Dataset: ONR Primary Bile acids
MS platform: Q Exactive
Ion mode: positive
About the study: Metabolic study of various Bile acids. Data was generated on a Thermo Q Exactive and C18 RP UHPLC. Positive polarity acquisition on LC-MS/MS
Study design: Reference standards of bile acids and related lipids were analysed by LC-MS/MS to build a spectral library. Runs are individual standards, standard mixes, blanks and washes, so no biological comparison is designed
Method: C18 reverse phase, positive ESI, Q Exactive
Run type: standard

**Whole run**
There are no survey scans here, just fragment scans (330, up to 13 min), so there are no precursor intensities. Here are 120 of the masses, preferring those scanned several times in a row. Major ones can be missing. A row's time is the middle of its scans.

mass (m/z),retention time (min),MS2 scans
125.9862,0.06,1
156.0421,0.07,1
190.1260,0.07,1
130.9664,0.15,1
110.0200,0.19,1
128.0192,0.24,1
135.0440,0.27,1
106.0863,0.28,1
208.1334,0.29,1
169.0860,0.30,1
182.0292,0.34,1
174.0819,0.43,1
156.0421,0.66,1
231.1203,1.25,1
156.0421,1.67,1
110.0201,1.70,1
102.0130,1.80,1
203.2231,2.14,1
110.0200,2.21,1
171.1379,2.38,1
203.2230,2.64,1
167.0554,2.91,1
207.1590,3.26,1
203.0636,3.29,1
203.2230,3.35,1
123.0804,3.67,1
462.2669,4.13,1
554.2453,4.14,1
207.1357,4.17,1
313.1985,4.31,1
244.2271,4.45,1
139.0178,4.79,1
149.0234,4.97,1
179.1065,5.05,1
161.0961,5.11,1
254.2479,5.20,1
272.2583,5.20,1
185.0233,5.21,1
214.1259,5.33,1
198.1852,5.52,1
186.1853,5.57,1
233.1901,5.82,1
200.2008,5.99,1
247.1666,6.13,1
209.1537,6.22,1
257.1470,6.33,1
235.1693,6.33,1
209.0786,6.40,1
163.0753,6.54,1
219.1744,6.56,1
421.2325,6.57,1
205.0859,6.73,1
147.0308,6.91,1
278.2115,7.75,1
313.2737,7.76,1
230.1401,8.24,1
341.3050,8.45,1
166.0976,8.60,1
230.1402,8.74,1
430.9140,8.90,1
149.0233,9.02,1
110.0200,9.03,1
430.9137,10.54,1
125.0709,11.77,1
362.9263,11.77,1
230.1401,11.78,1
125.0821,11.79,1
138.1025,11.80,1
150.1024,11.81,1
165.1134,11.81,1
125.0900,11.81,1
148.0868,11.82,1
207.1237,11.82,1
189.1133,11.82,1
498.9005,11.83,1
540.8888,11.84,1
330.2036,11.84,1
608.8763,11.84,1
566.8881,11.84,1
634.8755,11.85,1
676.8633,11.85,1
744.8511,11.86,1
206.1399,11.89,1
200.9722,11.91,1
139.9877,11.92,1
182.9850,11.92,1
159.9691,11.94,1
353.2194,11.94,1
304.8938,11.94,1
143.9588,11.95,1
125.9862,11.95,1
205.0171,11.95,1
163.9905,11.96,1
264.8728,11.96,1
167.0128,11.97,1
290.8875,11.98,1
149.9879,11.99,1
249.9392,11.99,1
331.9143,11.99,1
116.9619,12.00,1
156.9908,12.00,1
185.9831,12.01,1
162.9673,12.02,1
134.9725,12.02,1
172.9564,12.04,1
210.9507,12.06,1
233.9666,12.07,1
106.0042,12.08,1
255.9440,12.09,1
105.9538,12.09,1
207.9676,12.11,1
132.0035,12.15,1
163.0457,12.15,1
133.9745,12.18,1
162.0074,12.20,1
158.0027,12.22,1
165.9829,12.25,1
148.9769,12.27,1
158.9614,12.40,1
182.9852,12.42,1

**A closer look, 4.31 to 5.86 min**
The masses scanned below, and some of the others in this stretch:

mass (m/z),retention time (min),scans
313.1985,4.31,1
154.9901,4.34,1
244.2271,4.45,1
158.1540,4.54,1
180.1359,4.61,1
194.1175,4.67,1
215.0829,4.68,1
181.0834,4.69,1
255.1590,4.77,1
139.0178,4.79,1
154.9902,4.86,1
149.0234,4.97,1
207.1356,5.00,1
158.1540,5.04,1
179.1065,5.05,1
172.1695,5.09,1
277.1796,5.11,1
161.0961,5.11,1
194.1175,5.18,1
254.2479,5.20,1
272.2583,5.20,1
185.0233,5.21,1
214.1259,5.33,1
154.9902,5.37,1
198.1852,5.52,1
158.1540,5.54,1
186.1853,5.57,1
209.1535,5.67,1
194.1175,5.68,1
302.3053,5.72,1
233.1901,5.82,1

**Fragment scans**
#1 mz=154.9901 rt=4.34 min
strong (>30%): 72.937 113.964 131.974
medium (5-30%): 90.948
Reads as inorganic or metal-containing ion. Confidence 0.80.

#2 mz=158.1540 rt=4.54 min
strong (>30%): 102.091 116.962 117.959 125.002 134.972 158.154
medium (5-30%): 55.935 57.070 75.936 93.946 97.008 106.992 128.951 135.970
Ion formula probably C9H20NO+. Much of the strong signal is not assigned to this ion.

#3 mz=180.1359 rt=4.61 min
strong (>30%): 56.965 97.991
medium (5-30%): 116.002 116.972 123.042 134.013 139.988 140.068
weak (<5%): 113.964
The ion is C9H19NNaO+. This ion alone may not settle the call. Much of the strong signal is not assigned to this ion.

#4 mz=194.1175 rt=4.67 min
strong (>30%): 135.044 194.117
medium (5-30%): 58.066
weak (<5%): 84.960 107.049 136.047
[M]+ of C11H16NO2; best candidate, uncertain: (4-carboxyphenyl)methyl-trimethylazanium, C[N+](C)(C)Cc1ccc(C(=O)O)cc1. Confidence 0.57.
Annotated peaks: 194.117 = C11H16NO2+ (precursor) | 135.044 = C8H7O2+ loss of C3H9N | 107.049 = C7H7O+ loss of C4H9NO | 58.066 = C3H8N+
Ranked candidates for C11H16NO2 [M]+: (4-carboxyphenyl)methyl-trimethylazanium, C[N+](C)(C)Cc1ccc(C(=O)O)cc1: 0.57 | (3-carboxyphenyl)methyl-trimethylazanium, C[N+](C)(C)Cc1cccc(C(=O)O)c1: 0.06 | none of these: 0.37

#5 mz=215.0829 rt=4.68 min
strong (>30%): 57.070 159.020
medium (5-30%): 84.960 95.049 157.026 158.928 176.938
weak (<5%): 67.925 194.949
Ion C10H16O3P+, likely [M+H]+ of C10H15O3P; structure open. Confidence 0.82.
Annotated peaks: 159.020 = C6H8O3P+ loss of C4H8 | 57.070 = C4H9+
Ranked candidates for C10H15O3P [M+H]+: tert-butyl(phenoxy)phosphinic acid, CC(C)(C)P(=O)(O)Oc1ccccc1: 0.16 | (2-tert-butylphenyl) dihydrogen phosphite, CC(C)(C)c1ccccc1OP(O)O: 0.04 | none of these: 0.80

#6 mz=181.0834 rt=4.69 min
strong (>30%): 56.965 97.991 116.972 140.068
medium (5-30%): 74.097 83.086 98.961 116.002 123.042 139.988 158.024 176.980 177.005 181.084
No formula scored well. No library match.

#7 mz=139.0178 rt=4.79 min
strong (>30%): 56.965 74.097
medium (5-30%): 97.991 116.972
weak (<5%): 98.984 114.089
Reads as inorganic or metal-containing ion. Confidence 0.80.

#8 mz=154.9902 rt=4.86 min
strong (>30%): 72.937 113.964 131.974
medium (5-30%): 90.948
Reads as inorganic or metal-containing ion. Confidence 0.80.

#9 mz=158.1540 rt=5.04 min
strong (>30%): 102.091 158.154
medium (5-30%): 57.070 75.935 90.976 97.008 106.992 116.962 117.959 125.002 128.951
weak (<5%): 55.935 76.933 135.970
Ion C9H20NO+, likely [M+H]+ of C9H19NO; structure open.

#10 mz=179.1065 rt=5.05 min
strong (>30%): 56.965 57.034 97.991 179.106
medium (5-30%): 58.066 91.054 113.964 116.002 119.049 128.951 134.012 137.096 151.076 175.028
Ion C11H15O2+, likely [M+H]+ of C11H14O2; structure open. Much of the strong signal is not assigned to this ion.

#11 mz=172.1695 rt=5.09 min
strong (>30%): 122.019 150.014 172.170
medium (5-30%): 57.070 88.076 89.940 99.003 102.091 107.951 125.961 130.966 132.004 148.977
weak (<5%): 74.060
Ion C10H22NO+, likely [M+H]+ of C10H21NO; structure open. Much of the strong signal is not assigned to this ion.

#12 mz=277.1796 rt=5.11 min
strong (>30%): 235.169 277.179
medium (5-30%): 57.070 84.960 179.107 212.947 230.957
Tentatively (2,6-ditert-butyl-4-formylphenyl) acetate, CC(=O)Oc1c(C(C)(C)C)cc(C=O)cc1C(C)(C)C or a related isomer (C17H24O3, [M+H]+). Confidence 0.50.
Annotated peaks: 277.179 = C17H25O3+ (precursor) | 235.169 = C15H23O2+ loss of C2H2O | 179.107 = C11H15O2+ loss of C6H10O | 57.070 = C4H9+
Ranked candidates for C17H24O3 [M+H]+: (2,6-ditert-butyl-4-formylphenyl) acetate, CC(=O)Oc1c(C(C)(C)C)cc(C=O)cc1C(C)(C)C: 0.21 | (2,4-ditert-butyl-6-formylphenyl) acetate, CC(=O)Oc1c(C=O)cc(C(C)(C)C)cc1C(C)(C)C: 0.05 | (3,6-ditert-butyl-2-formylphenyl) acetate, CC(=O)Oc1c(C(C)(C)C)ccc(C(C)(C)C)c1C=O: 0.03 | CC(=O)OC=C1C=C(C(C)(C)C)C(=O)C(C(C)(C)C)=C1: 0.03 | none of these: 0.68

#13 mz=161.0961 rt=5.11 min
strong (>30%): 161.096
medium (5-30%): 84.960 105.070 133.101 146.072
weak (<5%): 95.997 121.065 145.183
Ion C11H13O+, likely [M+H]+ of C11H12O; structure open. Confidence 0.79.
Annotated peaks: 161.096 = C11H13O+ (precursor) | 146.072 = C10H10O+• | 133.101 = C10H13+ loss of CO | 121.065 = C8H9O+ loss of C3H4 | 105.070 = C8H9+ loss of C3H4O
Ranked candidates for C11H12O [M+H]+: 6,7-dimethyl-2H-chromene, Cc1cc2c(cc1C)OCC=C2: 0.07 | 4,7-dimethyl-1,3-dihydroinden-2-one, Cc1ccc(C)c2c1CC(=O)C2: 0.03 | none of these: 0.90

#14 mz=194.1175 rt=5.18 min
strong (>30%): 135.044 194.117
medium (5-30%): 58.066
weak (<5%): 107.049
[M]+ of C11H16NO2; best candidate, uncertain: (4-carboxyphenyl)methyl-trimethylazanium, C[N+](C)(C)Cc1ccc(C(=O)O)cc1. Confidence 0.58.
Annotated peaks: 194.117 = C11H16NO2+ (precursor) | 135.044 = C8H7O2+ loss of C3H9N | 107.049 = C7H7O+ loss of C4H9NO | 58.066 = C3H8N+
Ranked candidates for C11H16NO2 [M]+: (4-carboxyphenyl)methyl-trimethylazanium, C[N+](C)(C)Cc1ccc(C(=O)O)cc1: 0.58 | (3-carboxyphenyl)methyl-trimethylazanium, C[N+](C)(C)Cc1cccc(C(=O)O)c1: 0.06 | none of these: 0.36

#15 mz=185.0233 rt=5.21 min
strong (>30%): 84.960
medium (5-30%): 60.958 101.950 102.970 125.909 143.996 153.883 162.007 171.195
Reads as inorganic or metal-containing ion. Confidence 0.80.

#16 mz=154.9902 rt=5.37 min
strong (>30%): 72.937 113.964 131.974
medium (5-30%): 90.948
Reads as inorganic or metal-containing ion. Confidence 0.80.

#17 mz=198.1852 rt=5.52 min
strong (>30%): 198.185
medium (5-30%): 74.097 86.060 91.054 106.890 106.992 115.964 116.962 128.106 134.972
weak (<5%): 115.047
Ion formula probably C12H24NO+.

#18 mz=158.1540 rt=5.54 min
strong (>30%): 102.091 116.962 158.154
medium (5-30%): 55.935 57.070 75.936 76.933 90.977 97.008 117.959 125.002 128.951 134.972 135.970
Ion C9H20NO+, likely [M+H]+ of C9H19NO; structure open.

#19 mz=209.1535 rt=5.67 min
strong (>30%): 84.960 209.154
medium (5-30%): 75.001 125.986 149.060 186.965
Ion formula probably C13H21O2+.

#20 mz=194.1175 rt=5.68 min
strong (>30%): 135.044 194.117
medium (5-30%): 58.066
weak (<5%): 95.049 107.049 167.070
[M]+ of C11H16NO2; best candidate, uncertain: (4-carboxyphenyl)methyl-trimethylazanium, C[N+](C)(C)Cc1ccc(C(=O)O)cc1. Confidence 0.57.
Annotated peaks: 194.117 = C11H16NO2+ (precursor) | 135.044 = C8H7O2+ loss of C3H9N | 107.049 = C7H7O+ loss of C4H9NO | 95.049 = C6H7O+ loss of C5H9NO | 58.066 = C3H8N+
Ranked candidates for C11H16NO2 [M]+: (4-carboxyphenyl)methyl-trimethylazanium, C[N+](C)(C)Cc1ccc(C(=O)O)cc1: 0.57 | (3-carboxyphenyl)methyl-trimethylazanium, C[N+](C)(C)Cc1cccc(C(=O)O)c1: 0.06 | none of these: 0.37

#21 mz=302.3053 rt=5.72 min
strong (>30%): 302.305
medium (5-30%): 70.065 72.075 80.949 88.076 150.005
Ion C18H40NO2+, likely [M+H]+ of C18H39NO2; structure open. Confidence 0.88.
Annotated peaks: 302.305 = C18H40NO2+ (precursor) | 88.076 = C4H10NO+ | 70.065 = C4H8N+
Ranked candidates: 2,2'-(Tetradecylimino)diethanol, CCCCCCCCCCCCCCN(CCO)CCO as [M+H]+: 0.38 | stearic acid, CCCCCCCCCCCCCCCCCC(=O)O as [M+NH4]+: 0.09 | none of these: 0.53

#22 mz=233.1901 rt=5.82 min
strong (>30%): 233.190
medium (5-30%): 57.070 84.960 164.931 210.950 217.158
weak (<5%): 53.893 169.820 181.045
The ion is C16H25O+. This scan alone may not settle the call.

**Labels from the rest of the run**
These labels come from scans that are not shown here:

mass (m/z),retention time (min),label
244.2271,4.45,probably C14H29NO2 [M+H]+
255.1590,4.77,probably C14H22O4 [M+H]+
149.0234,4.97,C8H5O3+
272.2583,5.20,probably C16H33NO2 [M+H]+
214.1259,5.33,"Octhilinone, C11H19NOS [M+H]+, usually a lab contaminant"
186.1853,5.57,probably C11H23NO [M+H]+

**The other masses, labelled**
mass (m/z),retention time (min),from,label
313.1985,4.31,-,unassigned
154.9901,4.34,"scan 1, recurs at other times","probably an inorganic or metal-containing ion (perhaps background, or a peak's tail)"
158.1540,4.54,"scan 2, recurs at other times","tentatively C9H20NO+ (the spectrum may be mixed) (perhaps background, or a peak's tail)"
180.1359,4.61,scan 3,probably C9H19NNaO+ (the spectrum may be mixed)
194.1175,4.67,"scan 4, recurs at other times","tentatively (4-carboxyphenyl)methyl-trimethylazanium, C11H16NO2 [M]+, usually a lab contaminant (perhaps background, or a peak's tail)"
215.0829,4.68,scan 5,probably C10H15O3P [M+H]+
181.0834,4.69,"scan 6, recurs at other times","unassigned (perhaps background, or a peak's tail)"
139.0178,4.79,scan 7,probably an inorganic or metal-containing ion
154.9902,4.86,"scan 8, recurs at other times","probably an inorganic or metal-containing ion (perhaps background, or a peak's tail)"
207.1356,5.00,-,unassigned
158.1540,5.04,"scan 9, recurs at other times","probably C9H19NO [M+H]+ (perhaps background, or a peak's tail)"
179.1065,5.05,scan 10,probably C11H14O2 [M+H]+ (the spectrum may be mixed)
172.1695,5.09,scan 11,probably C10H21NO [M+H]+ (the spectrum may be mixed)
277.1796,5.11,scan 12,"tentatively (2,6-ditert-butyl-4-formylphenyl) acetate or an isomer, C17H24O3 [M+H]+, usually a lab contaminant"
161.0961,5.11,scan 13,probably C11H12O [M+H]+
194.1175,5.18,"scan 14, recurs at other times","tentatively (4-carboxyphenyl)methyl-trimethylazanium, C11H16NO2 [M]+, usually a lab contaminant (perhaps background, or a peak's tail)"
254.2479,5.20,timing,probably [M+H-H2O]+ of the molecule that gives 272.2583 (C16H33NO2)
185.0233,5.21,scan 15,probably an inorganic or metal-containing ion
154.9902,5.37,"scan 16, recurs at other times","probably an inorganic or metal-containing ion (perhaps background, or a peak's tail)"
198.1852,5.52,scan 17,tentatively C12H24NO+
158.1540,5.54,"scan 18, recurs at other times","probably C9H19NO [M+H]+ (perhaps background, or a peak's tail)"
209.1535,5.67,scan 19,tentatively C13H21O2+
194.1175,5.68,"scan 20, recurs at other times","tentatively (4-carboxyphenyl)methyl-trimethylazanium, C11H16NO2 [M]+, usually a lab contaminant (perhaps background, or a peak's tail)"
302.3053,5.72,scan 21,probably C18H39NO2 [M+H]+
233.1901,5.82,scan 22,probably C16H25O+

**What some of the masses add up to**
- At 5.20 min, 2 masses probably come from one molecule, C16H33NO2: 272.2583 [M+H]+ and 254.2479 [M+H-H2O]+.